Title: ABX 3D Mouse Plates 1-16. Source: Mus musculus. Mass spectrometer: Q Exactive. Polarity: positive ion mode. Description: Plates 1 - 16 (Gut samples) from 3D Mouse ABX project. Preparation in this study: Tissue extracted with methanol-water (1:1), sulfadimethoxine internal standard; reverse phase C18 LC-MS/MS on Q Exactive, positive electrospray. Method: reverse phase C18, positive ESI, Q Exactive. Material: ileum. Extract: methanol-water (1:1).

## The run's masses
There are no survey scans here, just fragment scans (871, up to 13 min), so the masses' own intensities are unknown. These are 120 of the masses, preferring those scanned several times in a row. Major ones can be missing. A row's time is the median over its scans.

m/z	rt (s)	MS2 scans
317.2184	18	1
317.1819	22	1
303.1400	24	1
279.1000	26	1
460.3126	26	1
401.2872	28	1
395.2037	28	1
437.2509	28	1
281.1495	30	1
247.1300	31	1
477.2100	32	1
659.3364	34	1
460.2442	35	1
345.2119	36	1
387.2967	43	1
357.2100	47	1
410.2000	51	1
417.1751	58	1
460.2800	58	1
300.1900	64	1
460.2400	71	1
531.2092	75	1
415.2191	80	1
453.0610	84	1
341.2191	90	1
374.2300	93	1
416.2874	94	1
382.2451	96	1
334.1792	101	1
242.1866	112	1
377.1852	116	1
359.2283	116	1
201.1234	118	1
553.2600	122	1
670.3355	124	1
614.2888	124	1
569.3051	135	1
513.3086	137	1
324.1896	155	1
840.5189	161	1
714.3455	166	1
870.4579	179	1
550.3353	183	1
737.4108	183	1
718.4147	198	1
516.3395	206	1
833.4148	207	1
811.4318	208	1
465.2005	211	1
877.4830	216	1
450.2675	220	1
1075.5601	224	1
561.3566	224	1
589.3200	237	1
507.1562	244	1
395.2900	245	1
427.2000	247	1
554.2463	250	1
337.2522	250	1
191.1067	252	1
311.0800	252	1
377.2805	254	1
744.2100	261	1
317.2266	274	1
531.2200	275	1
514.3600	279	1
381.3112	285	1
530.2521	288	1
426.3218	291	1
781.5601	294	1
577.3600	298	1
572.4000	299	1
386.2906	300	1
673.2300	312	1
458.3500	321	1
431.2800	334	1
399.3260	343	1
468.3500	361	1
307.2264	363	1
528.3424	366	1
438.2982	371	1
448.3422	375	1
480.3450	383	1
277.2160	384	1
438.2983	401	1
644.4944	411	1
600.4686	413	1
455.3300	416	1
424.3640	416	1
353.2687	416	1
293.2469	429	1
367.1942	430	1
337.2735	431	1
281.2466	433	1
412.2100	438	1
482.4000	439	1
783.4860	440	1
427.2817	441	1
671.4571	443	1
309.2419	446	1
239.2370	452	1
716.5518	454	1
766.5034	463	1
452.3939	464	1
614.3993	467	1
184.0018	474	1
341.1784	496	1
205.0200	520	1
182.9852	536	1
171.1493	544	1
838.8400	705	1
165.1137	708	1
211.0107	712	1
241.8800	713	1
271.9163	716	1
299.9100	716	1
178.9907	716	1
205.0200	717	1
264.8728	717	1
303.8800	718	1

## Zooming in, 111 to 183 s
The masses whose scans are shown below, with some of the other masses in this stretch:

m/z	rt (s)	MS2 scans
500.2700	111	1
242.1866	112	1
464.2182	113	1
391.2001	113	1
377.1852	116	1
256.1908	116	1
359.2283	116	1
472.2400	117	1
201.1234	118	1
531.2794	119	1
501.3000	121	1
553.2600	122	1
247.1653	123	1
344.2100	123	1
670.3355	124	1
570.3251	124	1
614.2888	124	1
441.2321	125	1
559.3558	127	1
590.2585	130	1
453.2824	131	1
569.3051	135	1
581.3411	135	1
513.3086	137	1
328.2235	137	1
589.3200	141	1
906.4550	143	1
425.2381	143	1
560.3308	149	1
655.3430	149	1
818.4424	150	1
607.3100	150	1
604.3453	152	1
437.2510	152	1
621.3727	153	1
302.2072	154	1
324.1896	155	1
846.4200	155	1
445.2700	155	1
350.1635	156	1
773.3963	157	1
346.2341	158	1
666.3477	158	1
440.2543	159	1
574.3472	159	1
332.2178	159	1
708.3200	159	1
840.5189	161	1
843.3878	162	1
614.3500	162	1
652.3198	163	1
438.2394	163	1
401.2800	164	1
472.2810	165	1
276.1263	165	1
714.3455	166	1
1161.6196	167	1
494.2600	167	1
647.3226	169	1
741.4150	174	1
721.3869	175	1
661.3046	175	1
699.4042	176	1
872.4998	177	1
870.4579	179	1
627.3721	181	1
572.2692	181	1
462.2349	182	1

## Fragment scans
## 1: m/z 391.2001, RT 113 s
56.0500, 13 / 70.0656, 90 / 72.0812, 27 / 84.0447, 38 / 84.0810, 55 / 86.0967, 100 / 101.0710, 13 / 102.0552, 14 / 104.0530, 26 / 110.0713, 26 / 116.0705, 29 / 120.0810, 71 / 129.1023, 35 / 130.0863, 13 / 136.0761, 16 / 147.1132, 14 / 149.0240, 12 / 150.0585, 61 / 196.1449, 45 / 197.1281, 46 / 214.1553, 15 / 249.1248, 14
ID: Tentatively Gln-Leu-Met, CSCCC(NC(=O)C(CC(C)C)NC(=O)C(N)CCC(N)=O)C(=O)O or a related isomer (C16H30N4O5S, [M+H]+).
Structure candidates for C16H30N4O5S [M+H]+, most likely first: Gln-Leu-Met, CSCCC(NC(=O)C(CC(C)C)NC(=O)C(N)CCC(N)=O)C(=O)O 0.18; Gln-Ile-Met, CCC(C)C(NC(=O)C(N)CCC(N)=O)C(=O)NC(CCSC)C(=O)O 0.14; none of these 0.68
Assigned peaks: 56.0500: C3H6N+; 70.0656: C4H8N+; 72.0812: C4H10N+; 84.0447: C4H6NO+; 84.0810: C5H10N+; 86.0967: C5H12N+; 101.0710: C4H9N2O+; 102.0552: C4H8NO2+; 104.0530: C4H10NS+; 110.0713: C5H8N3+; 116.0705: C5H10NO2+; 120.0810: C8H10N+; 130.0863: C6H12NO2+; 136.0761: C8H10NO+; 147.1132: C6H15N2O2+; 149.0240: C8H5O3+; 150.0585: C5H12NO2S+; 196.1449: C10H18N3O+; 197.1281: C10H17N2O2+; 214.1553: C10H20N3O2+; 249.1248: C13H17N2O3+

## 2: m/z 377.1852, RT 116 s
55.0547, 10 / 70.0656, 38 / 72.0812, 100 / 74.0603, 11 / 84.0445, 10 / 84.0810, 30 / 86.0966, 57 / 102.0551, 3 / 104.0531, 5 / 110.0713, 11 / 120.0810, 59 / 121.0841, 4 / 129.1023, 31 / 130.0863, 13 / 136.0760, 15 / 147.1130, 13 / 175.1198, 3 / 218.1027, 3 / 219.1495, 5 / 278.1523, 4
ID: Tentative composition C15H29N4O5S+.
Assigned peaks: 55.0547: C4H7+; 70.0656: C4H8N+; 72.0812: C4H10N+; 74.0603: C3H8NO+; 84.0445: C4H6NO+; 84.0810: C5H10N+; 86.0966: C5H12N+; 104.0531: C4H10NS+; 110.0713: C5H8N3+; 120.0810: C8H10N+; 130.0863: C6H12NO2+; 136.0760: C8H10NO+; 147.1130: C6H15N2O2+; 219.1495: C13H19N2O+

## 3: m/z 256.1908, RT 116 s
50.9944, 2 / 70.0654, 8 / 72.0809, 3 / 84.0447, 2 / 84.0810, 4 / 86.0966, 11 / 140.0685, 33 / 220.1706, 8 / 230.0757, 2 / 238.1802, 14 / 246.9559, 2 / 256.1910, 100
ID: Tentative composition C14H26NO3+. This scan alone may not settle the call.
Assigned peaks: 70.0654: C4H8N+; 72.0809: C4H10N+; 84.0447: C4H6NO+; 84.0810: C5H10N+; 86.0966: C5H12N+; 220.1706: C14H22NO+ (2 H2O lost); 238.1802: C14H24NO2+ (H2O lost); 256.1910: precursor

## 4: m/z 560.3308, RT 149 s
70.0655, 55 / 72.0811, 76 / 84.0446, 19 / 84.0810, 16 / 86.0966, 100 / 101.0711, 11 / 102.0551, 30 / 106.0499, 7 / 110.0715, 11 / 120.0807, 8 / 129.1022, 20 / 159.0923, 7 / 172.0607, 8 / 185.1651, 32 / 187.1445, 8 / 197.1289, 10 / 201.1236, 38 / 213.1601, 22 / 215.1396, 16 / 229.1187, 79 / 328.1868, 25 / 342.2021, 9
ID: Tentative composition C25H46N5O9+. This spectrum alone may not be enough to confirm it.
Assigned peaks: 70.0655: C4H8N+; 72.0811: C4H10N+; 84.0446: C4H6NO+; 84.0810: C5H10N+; 86.0966: C5H12N+; 101.0711: C4H9N2O+; 102.0551: C4H8NO2+; 106.0499: C3H8NO3+; 110.0715: C5H8N3+; 120.0807: C8H10N+; 159.0923: C10H11N2+; 172.0607: C7H10NO4+; 185.1651: C10H21N2O+; 187.1445: C9H19N2O2+; 197.1289: C10H17N2O2+; 201.1236: C9H17N2O3+; 213.1601: C11H21N2O2+; 215.1396: C10H19N2O3+; 229.1187: C10H17N2O4+; 328.1868: C15H26N3O5+; 342.2021: C16H28N3O5+

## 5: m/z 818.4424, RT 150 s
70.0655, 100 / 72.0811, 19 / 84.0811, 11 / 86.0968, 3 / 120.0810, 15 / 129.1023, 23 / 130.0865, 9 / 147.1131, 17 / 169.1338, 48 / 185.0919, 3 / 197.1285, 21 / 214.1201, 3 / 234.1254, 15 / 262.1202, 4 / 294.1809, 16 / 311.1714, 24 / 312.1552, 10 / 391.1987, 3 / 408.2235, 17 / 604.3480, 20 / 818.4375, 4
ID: Tentatively CC(C)C(N)C(=O)NC(CC(=O)O)C(=O)N1CCCC1C(=O)NC(C(=O)NC(CC(N)=O)C(=O)NC(Cc1ccccc1)C(=O)NC(CCCCN)C(=O)O)C(C)C or a related isomer (C38H59N9O11, [M+H]+).
Assigned peaks: 70.0655: C4H8N+; 72.0811: C4H10N+; 84.0811: C5H10N+; 120.0810: C8H10N+; 130.0865: C6H12NO2+; 147.1131: C6H15N2O2+; 169.1338: C9H17N2O+; 197.1285: C10H17N2O2+; 234.1254: C14H18O3+•; 294.1809: C15H24N3O3+; 312.1552: C14H22N3O5+; 818.4375: precursor

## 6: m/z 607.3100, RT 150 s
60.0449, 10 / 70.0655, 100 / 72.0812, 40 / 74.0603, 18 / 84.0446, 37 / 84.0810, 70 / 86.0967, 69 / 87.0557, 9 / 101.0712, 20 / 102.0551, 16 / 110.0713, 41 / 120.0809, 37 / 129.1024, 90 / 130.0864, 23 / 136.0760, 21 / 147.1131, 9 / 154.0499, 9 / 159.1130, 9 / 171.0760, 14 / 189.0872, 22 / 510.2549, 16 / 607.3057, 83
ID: Small ions: 171.0760 C7H11N2O3+, 159.1130 C7H15N2O2+, 147.1131 C6H15N2O2+, 136.0760 C8H10NO+, 130.0864 C6H12NO2+, 120.0809 C8H10N+, 110.0713 C5H8N3+, 102.0551 C4H8NO2+, 101.0712 C4H9N2O+, 87.0557 C3H7N2O+, 86.0967 C5H12N+, 84.0810 C5H10N+, 84.0446 C4H6NO+, 74.0603 C3H8NO+, 72.0812 C4H10N+, 70.0655 C4H8N+, 60.0449 C2H6NO+.

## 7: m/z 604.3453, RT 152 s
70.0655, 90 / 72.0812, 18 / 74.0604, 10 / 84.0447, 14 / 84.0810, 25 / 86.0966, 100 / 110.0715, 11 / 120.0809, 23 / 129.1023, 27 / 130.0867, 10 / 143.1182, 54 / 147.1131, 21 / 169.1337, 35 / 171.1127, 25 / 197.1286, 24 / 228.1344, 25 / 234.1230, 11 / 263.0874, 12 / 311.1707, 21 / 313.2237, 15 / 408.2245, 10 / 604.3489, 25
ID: C29H46N7O7+; most likely C29H45N7O7 as [M+H]+. No structure assigned. Class: Polypeptides. This scan alone may not settle the call.
Structure candidates for C29H45N7O7 [M+H]+, most likely first: CC(C)C(NC(=O)C1CCCN1)C(=O)NC(CC(N)=O)C(=O)NC(Cc1ccccc1)C(=O)NC(CCCCN)C(=O)O (in silico) 0.16; none of these 0.84
Assigned peaks: 70.0655: C4H8N+; 72.0812: C4H10N+; 74.0604: C3H8NO+; 84.0447: C4H6NO+; 84.0810: C5H10N+; 86.0966: C5H12N+; 110.0715: C5H8N3+; 120.0809: C8H10N+; 130.0867: C6H12NO2+; 143.1182: C7H15N2O+; 147.1131: C6H15N2O2+; 169.1337: C9H17N2O+; 171.1127: C8H15N2O2+; 197.1286: C10H17N2O2+; 228.1344: C10H18N3O3+; 263.0874: C9H15N2O7+; 313.2237: C15H29N4O3+; 408.2245: C19H30N5O5+; 604.3489: precursor

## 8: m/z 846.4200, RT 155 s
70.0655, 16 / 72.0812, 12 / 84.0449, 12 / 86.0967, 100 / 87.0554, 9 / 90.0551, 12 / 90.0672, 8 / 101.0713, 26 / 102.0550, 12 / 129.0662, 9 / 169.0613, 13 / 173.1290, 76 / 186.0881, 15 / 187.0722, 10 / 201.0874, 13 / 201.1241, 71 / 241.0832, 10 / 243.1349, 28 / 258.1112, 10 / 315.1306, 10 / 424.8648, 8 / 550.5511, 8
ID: C35H60N9O15+; most likely C35H59N9O15 as [M+H]+. No structure assigned.
Assigned peaks: 70.0655: C4H8N+; 72.0812: C4H10N+; 84.0449: C4H6NO+; 86.0967: C5H12N+; 87.0554: C3H7N2O+; 90.0551: C3H8NO2+; 101.0713: C4H9N2O+; 102.0550: C4H8NO2+; 129.0662: C5H9N2O2+; 169.0613: C7H9N2O3+; 173.1290: C8H17N2O2+; 186.0881: C7H12N3O3+; 201.0874: C8H13N2O4+; 201.1241: C9H17N2O3+

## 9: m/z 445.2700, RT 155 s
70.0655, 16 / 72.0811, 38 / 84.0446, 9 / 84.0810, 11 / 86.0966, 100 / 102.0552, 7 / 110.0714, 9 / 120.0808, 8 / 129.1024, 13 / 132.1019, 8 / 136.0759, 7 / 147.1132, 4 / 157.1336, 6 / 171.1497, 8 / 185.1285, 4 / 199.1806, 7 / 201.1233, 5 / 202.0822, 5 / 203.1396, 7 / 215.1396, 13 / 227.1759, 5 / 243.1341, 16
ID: Ranked ion formulas (unconfirmed): C25H37N2O5+ 0.73. Assuming C25H37N2O5+: fragments: 243.1341 C11H19N2O4+, 227.1759 C12H23N2O2+, 215.1396 C10H19N2O3+, 203.1396 C9H19N2O3+, 201.1233 C9H17N2O3+, 199.1806 C11H23N2O+, 185.1285 C9H17N2O2+, 171.1497 C9H19N2O+, 157.1336 C8H17N2O+, 147.1132 C6H15N2O2+, 136.0759 C8H10NO+, 132.1019 C6H14NO2+, 120.0808 C8H10N+, 102.0552 C4H8NO2+, 86.0966 C5H12N+, 84.0810 C5H10N+, 84.0446 C4H6NO+, 72.0811 C4H10N+, 70.0655 C4H8N+.

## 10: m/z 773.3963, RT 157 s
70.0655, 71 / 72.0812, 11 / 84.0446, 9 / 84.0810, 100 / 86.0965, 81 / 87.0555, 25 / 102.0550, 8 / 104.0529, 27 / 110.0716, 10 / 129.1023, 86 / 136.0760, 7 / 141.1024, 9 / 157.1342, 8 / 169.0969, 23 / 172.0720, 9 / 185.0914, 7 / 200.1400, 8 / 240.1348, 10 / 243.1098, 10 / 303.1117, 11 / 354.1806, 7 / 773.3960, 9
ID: Small ions: 157.1342 C8H17N2O+, 141.1024 C7H13N2O+, 136.0760 C8H10NO+, 110.0716 C5H8N3+, 102.0550 C4H8NO2+, 87.0555 C3H7N2O+, 86.0965 C5H12N+, 84.0810 C5H10N+, 84.0446 C4H6NO+, 72.0812 C4H10N+, 70.0655 C4H8N+.

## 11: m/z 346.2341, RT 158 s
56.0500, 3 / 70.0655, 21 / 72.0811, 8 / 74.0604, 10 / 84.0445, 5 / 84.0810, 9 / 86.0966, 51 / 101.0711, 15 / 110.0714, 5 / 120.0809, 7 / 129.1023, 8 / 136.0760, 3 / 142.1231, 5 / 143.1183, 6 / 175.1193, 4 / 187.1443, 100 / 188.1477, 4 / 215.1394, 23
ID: C16H32N3O5+; most likely C16H31N3O5 as [M+H]+. No structure assigned.
Structure candidates for C16H31N3O5 [M+H]+, most likely first: Thr-Ile-Ile, CCC(C)C(NC(=O)C(NC(=O)C(N)C(C)O)C(C)CC)C(=O)O 0.18; Thr-Leu-Ile, CCC(C)C(NC(=O)C(CC(C)C)NC(=O)C(N)C(C)O)C(=O)O 0.05; Thr-Ile-Leu, CCC(C)C(NC(=O)C(N)C(C)O)C(=O)NC(CC(C)C)C(=O)O 0.04; none of these 0.73
Assigned peaks: 70.0655: C4H8N+; 72.0811: C4H10N+; 74.0604: C3H8NO+; 84.0445: C4H6NO+; 84.0810: C5H10N+; 86.0966: C5H12N+; 101.0711: C4H9N2O+; 110.0714: C5H8N3+; 120.0809: C8H10N+; 142.1231: C8H16NO+; 143.1183: C7H15N2O+; 187.1443: C9H19N2O2+; 215.1394: C10H19N2O3+

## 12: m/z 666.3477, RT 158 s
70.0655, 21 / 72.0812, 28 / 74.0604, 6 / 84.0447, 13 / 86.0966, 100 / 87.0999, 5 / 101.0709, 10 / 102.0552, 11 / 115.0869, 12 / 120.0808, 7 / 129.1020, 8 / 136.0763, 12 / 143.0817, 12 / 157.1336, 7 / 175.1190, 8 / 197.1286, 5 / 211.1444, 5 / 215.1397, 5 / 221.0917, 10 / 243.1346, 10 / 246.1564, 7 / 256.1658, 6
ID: Small ions: 157.1336 C8H17N2O+, 143.0817 C6H11N2O2+, 136.0763 C8H10NO+, 120.0808 C8H10N+, 115.0869 C5H11N2O+, 102.0552 C4H8NO2+, 101.0709 C4H9N2O+, 86.0966 C5H12N+, 84.0447 C4H6NO+, 74.0604 C3H8NO+, 72.0812 C4H10N+, 70.0655 C4H8N+.

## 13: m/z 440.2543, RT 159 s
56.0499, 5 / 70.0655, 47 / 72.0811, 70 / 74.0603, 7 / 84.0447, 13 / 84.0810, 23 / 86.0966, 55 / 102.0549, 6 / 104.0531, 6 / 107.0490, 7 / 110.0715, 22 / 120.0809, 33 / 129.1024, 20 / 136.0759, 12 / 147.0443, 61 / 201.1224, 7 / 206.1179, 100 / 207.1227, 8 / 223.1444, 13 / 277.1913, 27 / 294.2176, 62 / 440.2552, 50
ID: C25H34N3O4+; most likely C25H33N3O4 as [M+H]+. No structure assigned.
Structure candidates for C25H33N3O4 [M+H]+, most likely first: O=C(C=Cc1ccc(O)cc1)NCCCCNCCCNC(=O)CCc1ccc(O)cc1 (in silico) 0.06; NCCCCN(CCCNC(=O)CCc1ccc(O)cc1)C(=O)C=Cc1ccc(O)cc1 (in silico) 0.04; none of these 0.90
Assigned peaks: 56.0499: C3H6N+; 70.0655: C4H8N+; 72.0811: C4H10N+; 74.0603: C3H8NO+; 84.0447: C4H6NO+; 84.0810: C5H10N+; 86.0966: C5H12N+; 102.0549: C4H8NO2+; 107.0490: C7H7O+; 110.0715: C5H8N3+; 120.0809: C8H10N+; 136.0759: C8H10NO+; 147.0443: C9H7O2+; 206.1179: C12H16NO2+; 223.1444: C12H19N2O2+; 277.1913: C16H25N2O2+; 294.2176: C16H28N3O2+; 440.2552: precursor

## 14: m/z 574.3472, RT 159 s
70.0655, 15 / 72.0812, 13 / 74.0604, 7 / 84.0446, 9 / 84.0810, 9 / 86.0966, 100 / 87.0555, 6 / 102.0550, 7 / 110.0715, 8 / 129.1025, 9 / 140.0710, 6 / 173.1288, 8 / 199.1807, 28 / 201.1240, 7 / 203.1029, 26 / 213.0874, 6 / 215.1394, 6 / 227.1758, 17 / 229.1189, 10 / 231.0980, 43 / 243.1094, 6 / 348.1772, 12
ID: C26H48N5O9+; most likely C26H47N5O9 as [M+H]+. No structure assigned.
Assigned peaks: 70.0655: C4H8N+; 72.0812: C4H10N+; 74.0604: C3H8NO+; 84.0446: C4H6NO+; 84.0810: C5H10N+; 86.0966: C5H12N+; 87.0555: C3H7N2O+; 102.0550: C4H8NO2+; 110.0715: C5H8N3+; 140.0710: C7H10NO2+; 173.1288: C8H17N2O2+; 199.1807: C11H23N2O+; 201.1240: C9H17N2O3+; 203.1029: C8H15N2O4+; 213.0874: C9H13N2O4+; 215.1394: C10H19N2O3+; 227.1758: C12H23N2O2+; 229.1189: C10H17N2O4+; 231.0980: C9H15N2O5+; 243.1094: C9H15N4O4+; 348.1772: C14H26N3O7+

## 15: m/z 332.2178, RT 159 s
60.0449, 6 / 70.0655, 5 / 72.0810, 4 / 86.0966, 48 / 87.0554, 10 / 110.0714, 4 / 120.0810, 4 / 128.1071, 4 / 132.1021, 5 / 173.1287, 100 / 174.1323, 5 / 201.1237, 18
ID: C15H30N3O5+; most likely C15H29N3O5 as [M+H]+. No structure assigned. Class: Carboxylic acids and derivatives.
Structure candidates for C15H29N3O5 [M+H]+, most likely first: Ser-Ile-Ile, CCC(C)C(NC(=O)C(NC(=O)C(N)CO)C(C)CC)C(=O)O 0.16; Ser-Ile-Leu, CCC(C)C(NC(=O)C(N)CO)C(=O)NC(CC(C)C)C(=O)O 0.10; Ser-Leu-Leu, CC(C)CC(NC(=O)C(CC(C)C)NC(=O)C(N)CO)C(=O)O 0.04; Ser-Leu-Ile, CCC(C)C(NC(=O)C(CC(C)C)NC(=O)C(N)CO)C(=O)O 0.04; none of these 0.66
Assigned peaks: 60.0449: C2H6NO+; 70.0655: C4H8N+; 86.0966: C5H12N+; 87.0554: C3H7N2O+; 110.0714: C5H8N3+; 120.0810: C8H10N+; 128.1071: C7H14NO+; 132.1021: C6H14NO2+; 173.1287: C8H17N2O2+; 201.1237: C9H17N2O3+

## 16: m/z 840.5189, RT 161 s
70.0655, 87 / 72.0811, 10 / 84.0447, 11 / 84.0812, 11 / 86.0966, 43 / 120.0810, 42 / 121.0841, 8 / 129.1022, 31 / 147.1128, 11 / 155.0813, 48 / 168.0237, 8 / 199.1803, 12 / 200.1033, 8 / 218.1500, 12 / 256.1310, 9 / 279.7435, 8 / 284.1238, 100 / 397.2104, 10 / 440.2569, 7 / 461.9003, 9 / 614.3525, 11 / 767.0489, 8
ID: C39H70N9O11+; most likely C39H69N9O11 as [M+H]+. No structure assigned.
Assigned peaks: 70.0655: C4H8N+; 72.0811: C4H10N+; 84.0447: C4H6NO+; 84.0812: C5H10N+; 86.0966: C5H12N+; 120.0810: C8H10N+; 147.1128: C6H15N2O2+; 155.0813: C7H11N2O2+; 199.1803: C11H23N2O+; 200.1033: C8H14N3O3+; 218.1500: C9H20N3O3+; 256.1310: C12H14N7+; 284.1238: C12H18N3O5+

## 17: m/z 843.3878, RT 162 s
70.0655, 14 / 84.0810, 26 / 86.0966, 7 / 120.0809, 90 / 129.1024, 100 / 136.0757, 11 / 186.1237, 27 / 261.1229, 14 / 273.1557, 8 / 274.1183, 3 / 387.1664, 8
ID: Tentative composition C39H55N8O13+.
Assigned peaks: 70.0655: C4H8N+; 84.0810: C5H10N+; 86.0966: C5H12N+; 120.0809: C8H10N+; 136.0757: C8H10NO+; 186.1237: C8H16N3O2+; 261.1229: C14H17N2O3+; 273.1557: C11H21N4O4+

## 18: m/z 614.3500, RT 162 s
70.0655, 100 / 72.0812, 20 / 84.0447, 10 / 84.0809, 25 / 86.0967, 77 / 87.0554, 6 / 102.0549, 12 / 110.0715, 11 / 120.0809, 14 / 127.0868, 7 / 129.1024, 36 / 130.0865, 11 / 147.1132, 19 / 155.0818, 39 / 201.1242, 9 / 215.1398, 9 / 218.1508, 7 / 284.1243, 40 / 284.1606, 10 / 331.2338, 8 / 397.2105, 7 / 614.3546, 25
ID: Tentative composition C27H48N7O9+.
Assigned peaks: 70.0655: C4H8N+; 72.0812: C4H10N+; 84.0447: C4H6NO+; 84.0809: C5H10N+; 86.0967: C5H12N+; 87.0554: C3H7N2O+; 102.0549: C4H8NO2+; 110.0715: C5H8N3+; 120.0809: C8H10N+; 127.0868: C6H11N2O+; 130.0865: C6H12NO2+; 147.1132: C6H15N2O2+; 155.0818: C7H11N2O2+; 201.1242: C9H17N2O3+; 215.1398: C10H19N2O3+; 218.1508: C9H20N3O3+; 284.1243: C12H18N3O5+; 284.1606: C13H22N3O4+; 331.2338: C15H31N4O4+; 614.3546: precursor

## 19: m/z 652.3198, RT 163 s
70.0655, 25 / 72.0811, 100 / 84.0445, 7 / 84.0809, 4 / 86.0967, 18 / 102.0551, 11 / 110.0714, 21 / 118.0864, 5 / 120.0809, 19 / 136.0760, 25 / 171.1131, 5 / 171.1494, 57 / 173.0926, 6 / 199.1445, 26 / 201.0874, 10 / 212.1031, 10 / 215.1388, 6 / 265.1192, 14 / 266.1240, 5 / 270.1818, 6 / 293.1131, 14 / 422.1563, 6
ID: C30H46N5O11+; most likely C30H45N5O11 as [M+H]+. No structure assigned. This scan alone may not settle the call.
Assigned peaks: 70.0655: C4H8N+; 72.0811: C4H10N+; 84.0445: C4H6NO+; 84.0809: C5H10N+; 86.0967: C5H12N+; 102.0551: C4H8NO2+; 110.0714: C5H8N3+; 118.0864: C5H12NO2+; 120.0809: C8H10N+; 136.0760: C8H10NO+; 171.1131: C8H15N2O2+; 171.1494: C9H19N2O+; 173.0926: C7H13N2O3+; 199.1445: C10H19N2O2+; 201.0874: C8H13N2O4+; 212.1031: C9H14N3O3+; 215.1388: C10H19N2O3+; 265.1192: C13H17N2O4+; 270.1818: C13H24N3O3+; 293.1131: C14H17N2O5+; 422.1563: C19H24N3O8+

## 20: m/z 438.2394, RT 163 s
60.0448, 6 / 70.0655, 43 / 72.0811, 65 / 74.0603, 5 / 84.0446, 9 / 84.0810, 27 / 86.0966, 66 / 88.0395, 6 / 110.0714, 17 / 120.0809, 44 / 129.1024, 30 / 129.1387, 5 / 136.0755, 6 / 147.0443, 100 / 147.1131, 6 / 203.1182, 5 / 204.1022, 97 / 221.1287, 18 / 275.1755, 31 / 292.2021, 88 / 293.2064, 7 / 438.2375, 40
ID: Tentatively Dicoumaroyl Spermidine, O=C(C=Cc1ccc(O)cc1)NCCCCNCCCNC(=O)C=Cc1ccc(O)cc1 or a related isomer (C25H31N3O4, [M+H]+).
Structure candidates for C25H31N3O4 [M+H]+, most likely first: Dicoumaroyl Spermidine, O=C(C=Cc1ccc(O)cc1)NCCCCNCCCNC(=O)C=Cc1ccc(O)cc1 0.50; O=C1CC(c2ccc(O)cc2)NCCCN(C(=O)C=Cc2ccc(O)cc2)CCCCN1 0.09; O=C1CC(c2ccc(O)cc2)NCCCCN(C(=O)C=Cc2ccc(O)cc2)CCCN1 (in silico) 0.03; none of these 0.38
Assigned peaks: 60.0448: C2H6NO+; 70.0655: C4H8N+; 72.0811: C4H10N+; 74.0603: C3H8NO+; 84.0446: C4H6NO+; 84.0810: C5H10N+; 86.0966: C5H12N+; 88.0395: C3H6NO2+; 110.0714: C5H8N3+; 120.0809: C8H10N+; 129.1387: C7H17N2+; 136.0755: C8H10NO+; 147.0443: C9H7O2+; 147.1131: C6H15N2O2+; 203.1182: C12H15N2O+; 204.1022: C12H14NO2+; 221.1287: C12H17N2O2+; 275.1755: C16H23N2O2+; 292.2021: C16H26N3O2+; 438.2375: precursor

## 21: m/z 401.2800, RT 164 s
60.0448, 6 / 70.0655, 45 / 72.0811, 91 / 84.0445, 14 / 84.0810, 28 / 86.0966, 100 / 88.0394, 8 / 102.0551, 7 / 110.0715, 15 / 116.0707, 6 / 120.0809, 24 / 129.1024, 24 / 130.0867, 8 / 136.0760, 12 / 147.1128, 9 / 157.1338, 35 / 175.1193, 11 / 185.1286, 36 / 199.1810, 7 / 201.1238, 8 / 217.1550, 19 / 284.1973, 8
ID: Ranked ion formulas (unconfirmed): C24H37N2O3+ 0.64. If right, neutral C24H36N2O3, [M+H]+. Assuming C24H37N2O3+: assigned ions: 217.1550 C10H21N2O3+, 201.1238 C9H17N2O3+, 199.1810 C11H23N2O+, 185.1286 C9H17N2O2+, 157.1338 C8H17N2O+, 147.1128 C6H15N2O2+, 136.0760 C8H10NO+, 130.0867 C6H12NO2+, 120.0809 C8H10N+, 116.0707 C5H10NO2+, 102.0551 C4H8NO2+, 88.0394 C3H6NO2+, 86.0966 C5H12N+, 84.0810 C5H10N+, 84.0445 C4H6NO+, 72.0811 C4H10N+, 70.0655 C4H8N+, 60.0448 C2H6NO+.

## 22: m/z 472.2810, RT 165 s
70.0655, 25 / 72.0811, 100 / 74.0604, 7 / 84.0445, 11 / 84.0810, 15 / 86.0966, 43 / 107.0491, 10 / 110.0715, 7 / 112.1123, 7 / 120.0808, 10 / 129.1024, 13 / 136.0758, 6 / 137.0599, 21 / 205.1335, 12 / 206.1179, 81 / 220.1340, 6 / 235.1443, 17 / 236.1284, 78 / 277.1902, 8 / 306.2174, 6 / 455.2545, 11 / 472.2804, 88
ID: C26H38N3O5+; most likely C26H37N3O5 as [M+H]+. No structure assigned. This scan alone may not settle the call.
Structure candidates for C26H37N3O5 [M+H]+, most likely first: COc1cc(CCC(=O)NCCCN(CCCCN)C(=O)CCc2ccc(O)cc2)ccc1O (in silico) 0.10; COc1cc(CCC(=O)N(CCCCN)CCCNC(=O)CCc2ccc(O)cc2)ccc1O (in silico) 0.04; none of these 0.86
Assigned peaks: 70.0655: C4H8N+; 72.0811: C4H10N+; 74.0604: C3H8NO+; 84.0445: C4H6NO+; 84.0810: C5H10N+; 86.0966: C5H12N+; 107.0491: C7H7O+; 110.0715: C5H8N3+; 112.1123: C7H14N+; 120.0808: C8H10N+; 136.0758: C8H10NO+; 137.0599: C8H9O2+; 205.1335: C12H17N2O+; 206.1179: C12H16NO2+; 220.1340: C13H18NO2+; 235.1443: C13H19N2O2+; 236.1284: C13H18NO3+; 277.1902: C16H25N2O2+; 306.2174: C17H28N3O2+; 455.2545: C26H35N2O5+ (NH3 lost); 472.2804: precursor

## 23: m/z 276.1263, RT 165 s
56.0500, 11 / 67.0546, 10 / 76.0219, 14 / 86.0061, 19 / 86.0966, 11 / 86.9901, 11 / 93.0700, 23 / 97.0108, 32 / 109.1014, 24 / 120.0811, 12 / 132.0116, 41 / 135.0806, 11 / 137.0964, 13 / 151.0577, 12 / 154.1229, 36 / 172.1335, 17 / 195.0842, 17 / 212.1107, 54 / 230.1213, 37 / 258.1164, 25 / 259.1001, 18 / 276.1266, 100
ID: Tentatively 2-(7-carboxyheptyl)-1,3-thiazolidine-4-carboxylic acid, O=C(O)CCCCCCCC1NC(C(=O)O)CS1 (C12H21NO4S, [M+H]+).
Structure candidates for C12H21NO4S [M+H]+, most likely first: 2-(7-carboxyheptyl)-1,3-thiazolidine-4-carboxylic acid, O=C(O)CCCCCCCC1NC(C(=O)O)CS1 0.68; none of these 0.32
Assigned peaks: 56.0500: C3H6N+; 67.0546: C5H7+; 76.0219: C2H6NS+; 86.0061: C3H4NS+; 86.0966: C5H12N+; 86.9901: C3H3OS+; 93.0700: C7H9+; 97.0108: C5H5S+; 109.1014: C8H13+; 120.0811: C8H10N+; 132.0116: C4H6NO2S+; 135.0806: C9H11O+; 137.0964: C9H13O+; 151.0577: C9H11S+; 154.1229: C9H16NO+; 172.1335: C9H18NO2+; 195.0842: C11H15OS+; 212.1107: C11H18NOS+ (CH2O2 + H2O lost); 230.1213: C11H20NO2S+ (CH2O2 lost); 258.1164: C12H20NO3S+ (H2O lost); 259.1001: C12H19O4S+ (NH3 lost); 276.1266: precursor

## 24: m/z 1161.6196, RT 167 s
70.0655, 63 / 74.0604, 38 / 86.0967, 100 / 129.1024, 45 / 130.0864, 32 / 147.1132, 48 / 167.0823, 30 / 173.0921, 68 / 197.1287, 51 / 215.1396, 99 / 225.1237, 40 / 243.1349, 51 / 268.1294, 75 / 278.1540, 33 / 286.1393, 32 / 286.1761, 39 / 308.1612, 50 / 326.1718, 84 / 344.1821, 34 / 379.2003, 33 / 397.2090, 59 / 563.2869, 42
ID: Tentative composition C50H89N12O17S+.
Assigned peaks: 70.0655: C4H8N+; 74.0604: C3H8NO+; 86.0967: C5H12N+; 130.0864: C6H12NO2+; 147.1132: C6H15N2O2+; 173.0921: C7H13N2O3+; 215.1396: C10H19N2O3+; 286.1393: C12H20N3O5+

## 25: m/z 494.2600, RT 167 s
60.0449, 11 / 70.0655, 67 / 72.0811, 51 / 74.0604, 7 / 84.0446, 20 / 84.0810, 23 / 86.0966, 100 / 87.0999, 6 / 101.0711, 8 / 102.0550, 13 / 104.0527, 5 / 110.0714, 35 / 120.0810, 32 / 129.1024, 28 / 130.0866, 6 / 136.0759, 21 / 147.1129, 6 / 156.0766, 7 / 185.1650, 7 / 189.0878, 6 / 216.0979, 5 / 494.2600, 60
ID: Small ions: 156.0766 C6H10N3O2+, 147.1129 C6H15N2O2+, 136.0759 C8H10NO+, 130.0866 C6H12NO2+, 120.0810 C8H10N+, 110.0714 C5H8N3+, 102.0550 C4H8NO2+, 101.0711 C4H9N2O+, 86.0966 C5H12N+, 84.0810 C5H10N+, 84.0446 C4H6NO+, 74.0604 C3H8NO+, 72.0811 C4H10N+, 70.0655 C4H8N+, 60.0449 C2H6NO+.

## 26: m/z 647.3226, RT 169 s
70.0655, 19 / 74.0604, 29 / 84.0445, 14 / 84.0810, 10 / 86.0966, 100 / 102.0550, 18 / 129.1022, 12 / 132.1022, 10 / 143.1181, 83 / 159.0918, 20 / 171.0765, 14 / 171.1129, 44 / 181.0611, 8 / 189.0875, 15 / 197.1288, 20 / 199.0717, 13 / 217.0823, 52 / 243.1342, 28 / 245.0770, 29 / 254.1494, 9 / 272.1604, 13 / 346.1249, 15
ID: Tentative composition C27H47N6O12+.
Assigned peaks: 70.0655: C4H8N+; 74.0604: C3H8NO+; 84.0445: C4H6NO+; 84.0810: C5H10N+; 86.0966: C5H12N+; 102.0550: C4H8NO2+; 132.1022: C6H14NO2+; 143.1181: C7H15N2O+; 159.0918: C10H11N2+; 171.0765: C7H11N2O3+; 171.1129: C8H15N2O2+; 181.0611: C8H9N2O3+; 189.0875: C7H13N2O4+; 197.1288: C10H17N2O2+; 199.0717: C8H11N2O4+; 217.0823: C8H13N2O5+; 243.1342: C11H19N2O4+; 245.0770: C9H13N2O6+; 254.1494: C12H20N3O3+; 272.1604: C12H22N3O4+; 346.1249: C13H20N3O8+

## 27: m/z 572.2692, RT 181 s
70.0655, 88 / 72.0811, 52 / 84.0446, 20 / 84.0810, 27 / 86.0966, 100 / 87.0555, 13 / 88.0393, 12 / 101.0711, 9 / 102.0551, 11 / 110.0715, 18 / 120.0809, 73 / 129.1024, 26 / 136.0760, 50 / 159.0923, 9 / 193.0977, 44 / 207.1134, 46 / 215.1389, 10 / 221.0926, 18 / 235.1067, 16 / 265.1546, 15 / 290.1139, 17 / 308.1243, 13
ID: Ion formula C28H38N5O8+; adduct and structure open. This scan alone may not settle the call.
Assigned peaks: 70.0655: C4H8N+; 72.0811: C4H10N+; 84.0446: C4H6NO+; 84.0810: C5H10N+; 86.0966: C5H12N+; 87.0555: C3H7N2O+; 88.0393: C3H6NO2+; 101.0711: C4H9N2O+; 102.0551: C4H8NO2+; 110.0715: C5H8N3+; 120.0809: C8H10N+; 136.0760: C8H10NO+; 159.0923: C10H11N2+; 193.0977: C10H13N2O2+; 207.1134: C11H15N2O2+; 215.1389: C10H19N2O3+; 221.0926: C11H13N2O3+; 235.1067: C10H13N5O2+•; 265.1546: C14H21N2O3+; 290.1139: C14H16N3O4+; 308.1243: C14H18N3O5+

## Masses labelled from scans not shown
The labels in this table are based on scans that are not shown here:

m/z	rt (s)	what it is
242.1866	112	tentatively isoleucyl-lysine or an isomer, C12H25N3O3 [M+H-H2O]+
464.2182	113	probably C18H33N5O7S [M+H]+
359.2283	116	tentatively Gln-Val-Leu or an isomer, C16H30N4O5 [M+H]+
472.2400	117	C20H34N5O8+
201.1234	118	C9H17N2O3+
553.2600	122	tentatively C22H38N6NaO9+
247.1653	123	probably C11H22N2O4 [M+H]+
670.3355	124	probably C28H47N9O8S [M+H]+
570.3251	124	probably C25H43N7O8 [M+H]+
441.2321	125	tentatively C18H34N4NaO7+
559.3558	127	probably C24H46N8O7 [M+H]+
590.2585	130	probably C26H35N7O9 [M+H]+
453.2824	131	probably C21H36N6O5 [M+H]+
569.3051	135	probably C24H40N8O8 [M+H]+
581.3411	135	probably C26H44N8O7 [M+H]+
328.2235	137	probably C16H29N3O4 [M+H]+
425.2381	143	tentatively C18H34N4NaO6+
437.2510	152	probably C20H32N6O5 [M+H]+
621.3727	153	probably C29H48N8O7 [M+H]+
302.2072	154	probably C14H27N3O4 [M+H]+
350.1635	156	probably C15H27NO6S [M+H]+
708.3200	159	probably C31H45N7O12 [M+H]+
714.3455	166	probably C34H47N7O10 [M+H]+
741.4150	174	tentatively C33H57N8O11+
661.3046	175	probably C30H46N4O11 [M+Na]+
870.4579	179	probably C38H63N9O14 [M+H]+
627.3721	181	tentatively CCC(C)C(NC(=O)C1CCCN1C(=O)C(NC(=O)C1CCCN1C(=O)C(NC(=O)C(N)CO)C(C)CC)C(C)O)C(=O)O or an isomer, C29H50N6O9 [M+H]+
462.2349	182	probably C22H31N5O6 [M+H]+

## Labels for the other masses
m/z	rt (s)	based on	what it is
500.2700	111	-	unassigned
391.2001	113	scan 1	tentatively Gln-Leu-Met or an isomer, C16H30N4O5S [M+H]+
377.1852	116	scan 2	tentatively C15H29N4O5S+
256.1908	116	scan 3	tentatively C14H26NO3+
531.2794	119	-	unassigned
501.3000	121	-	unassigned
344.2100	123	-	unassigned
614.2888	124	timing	probably [M+2Na-H]+ of the molecule that gives 570.3251 (C25H43N7O8)
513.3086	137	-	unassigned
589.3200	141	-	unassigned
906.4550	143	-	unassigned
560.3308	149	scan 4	tentatively C25H46N5O9+
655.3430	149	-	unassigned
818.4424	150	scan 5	tentatively CC(C)C(N)C(=O)NC(CC(=O)O)C(=O)N1CCCC1C(=O)NC(C(=O)NC(CC(N)=O)C(=O)NC(Cc1ccccc1)C(=O)NC(CCCCN)C(=O)O)C(C)C or an isomer, C38H59N9O11 [M+H]+
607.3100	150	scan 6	unassigned
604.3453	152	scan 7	probably C29H45N7O7 [M+H]+
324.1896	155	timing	probably [M+Na]+ of the molecule that gives 302.2072 (C14H27N3O4)
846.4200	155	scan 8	probably C35H59N9O15 [M+H]+
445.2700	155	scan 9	unassigned
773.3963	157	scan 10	unassigned
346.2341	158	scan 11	probably C16H31N3O5 [M+H]+
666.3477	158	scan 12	unassigned
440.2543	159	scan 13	probably C25H33N3O4 [M+H]+
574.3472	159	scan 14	probably C26H47N5O9 [M+H]+
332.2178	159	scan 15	probably C15H29N3O5 [M+H]+
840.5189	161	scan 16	probably C39H69N9O11 [M+H]+
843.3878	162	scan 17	tentatively C39H55N8O13+
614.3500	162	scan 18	tentatively C27H48N7O9+
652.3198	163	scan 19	probably C30H45N5O11 [M+H]+
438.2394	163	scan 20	tentatively Dicoumaroyl Spermidine or an isomer, C25H31N3O4 [M+H]+
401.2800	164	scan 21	unassigned
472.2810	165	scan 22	probably C26H37N3O5 [M+H]+
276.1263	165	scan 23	tentatively 2-(7-carboxyheptyl)-1,3-thiazolidine-4-carboxylic acid, C12H21NO4S [M+H]+
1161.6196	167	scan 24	tentatively C50H89N12O17S+
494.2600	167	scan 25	unassigned
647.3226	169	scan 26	tentatively C27H47N6O12+
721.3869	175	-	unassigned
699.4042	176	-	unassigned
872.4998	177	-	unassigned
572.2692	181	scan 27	probably C28H38N5O8+

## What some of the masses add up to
- At 124 s, 2 masses probably come from one molecule, C25H43N7O8: 570.3251 [M+H]+ and 614.2888 [M+2Na-H]+.
- At 154 s, 2 masses probably come from one molecule, C14H27N3O4: 302.2072 [M+H]+ and 324.1896 [M+Na]+.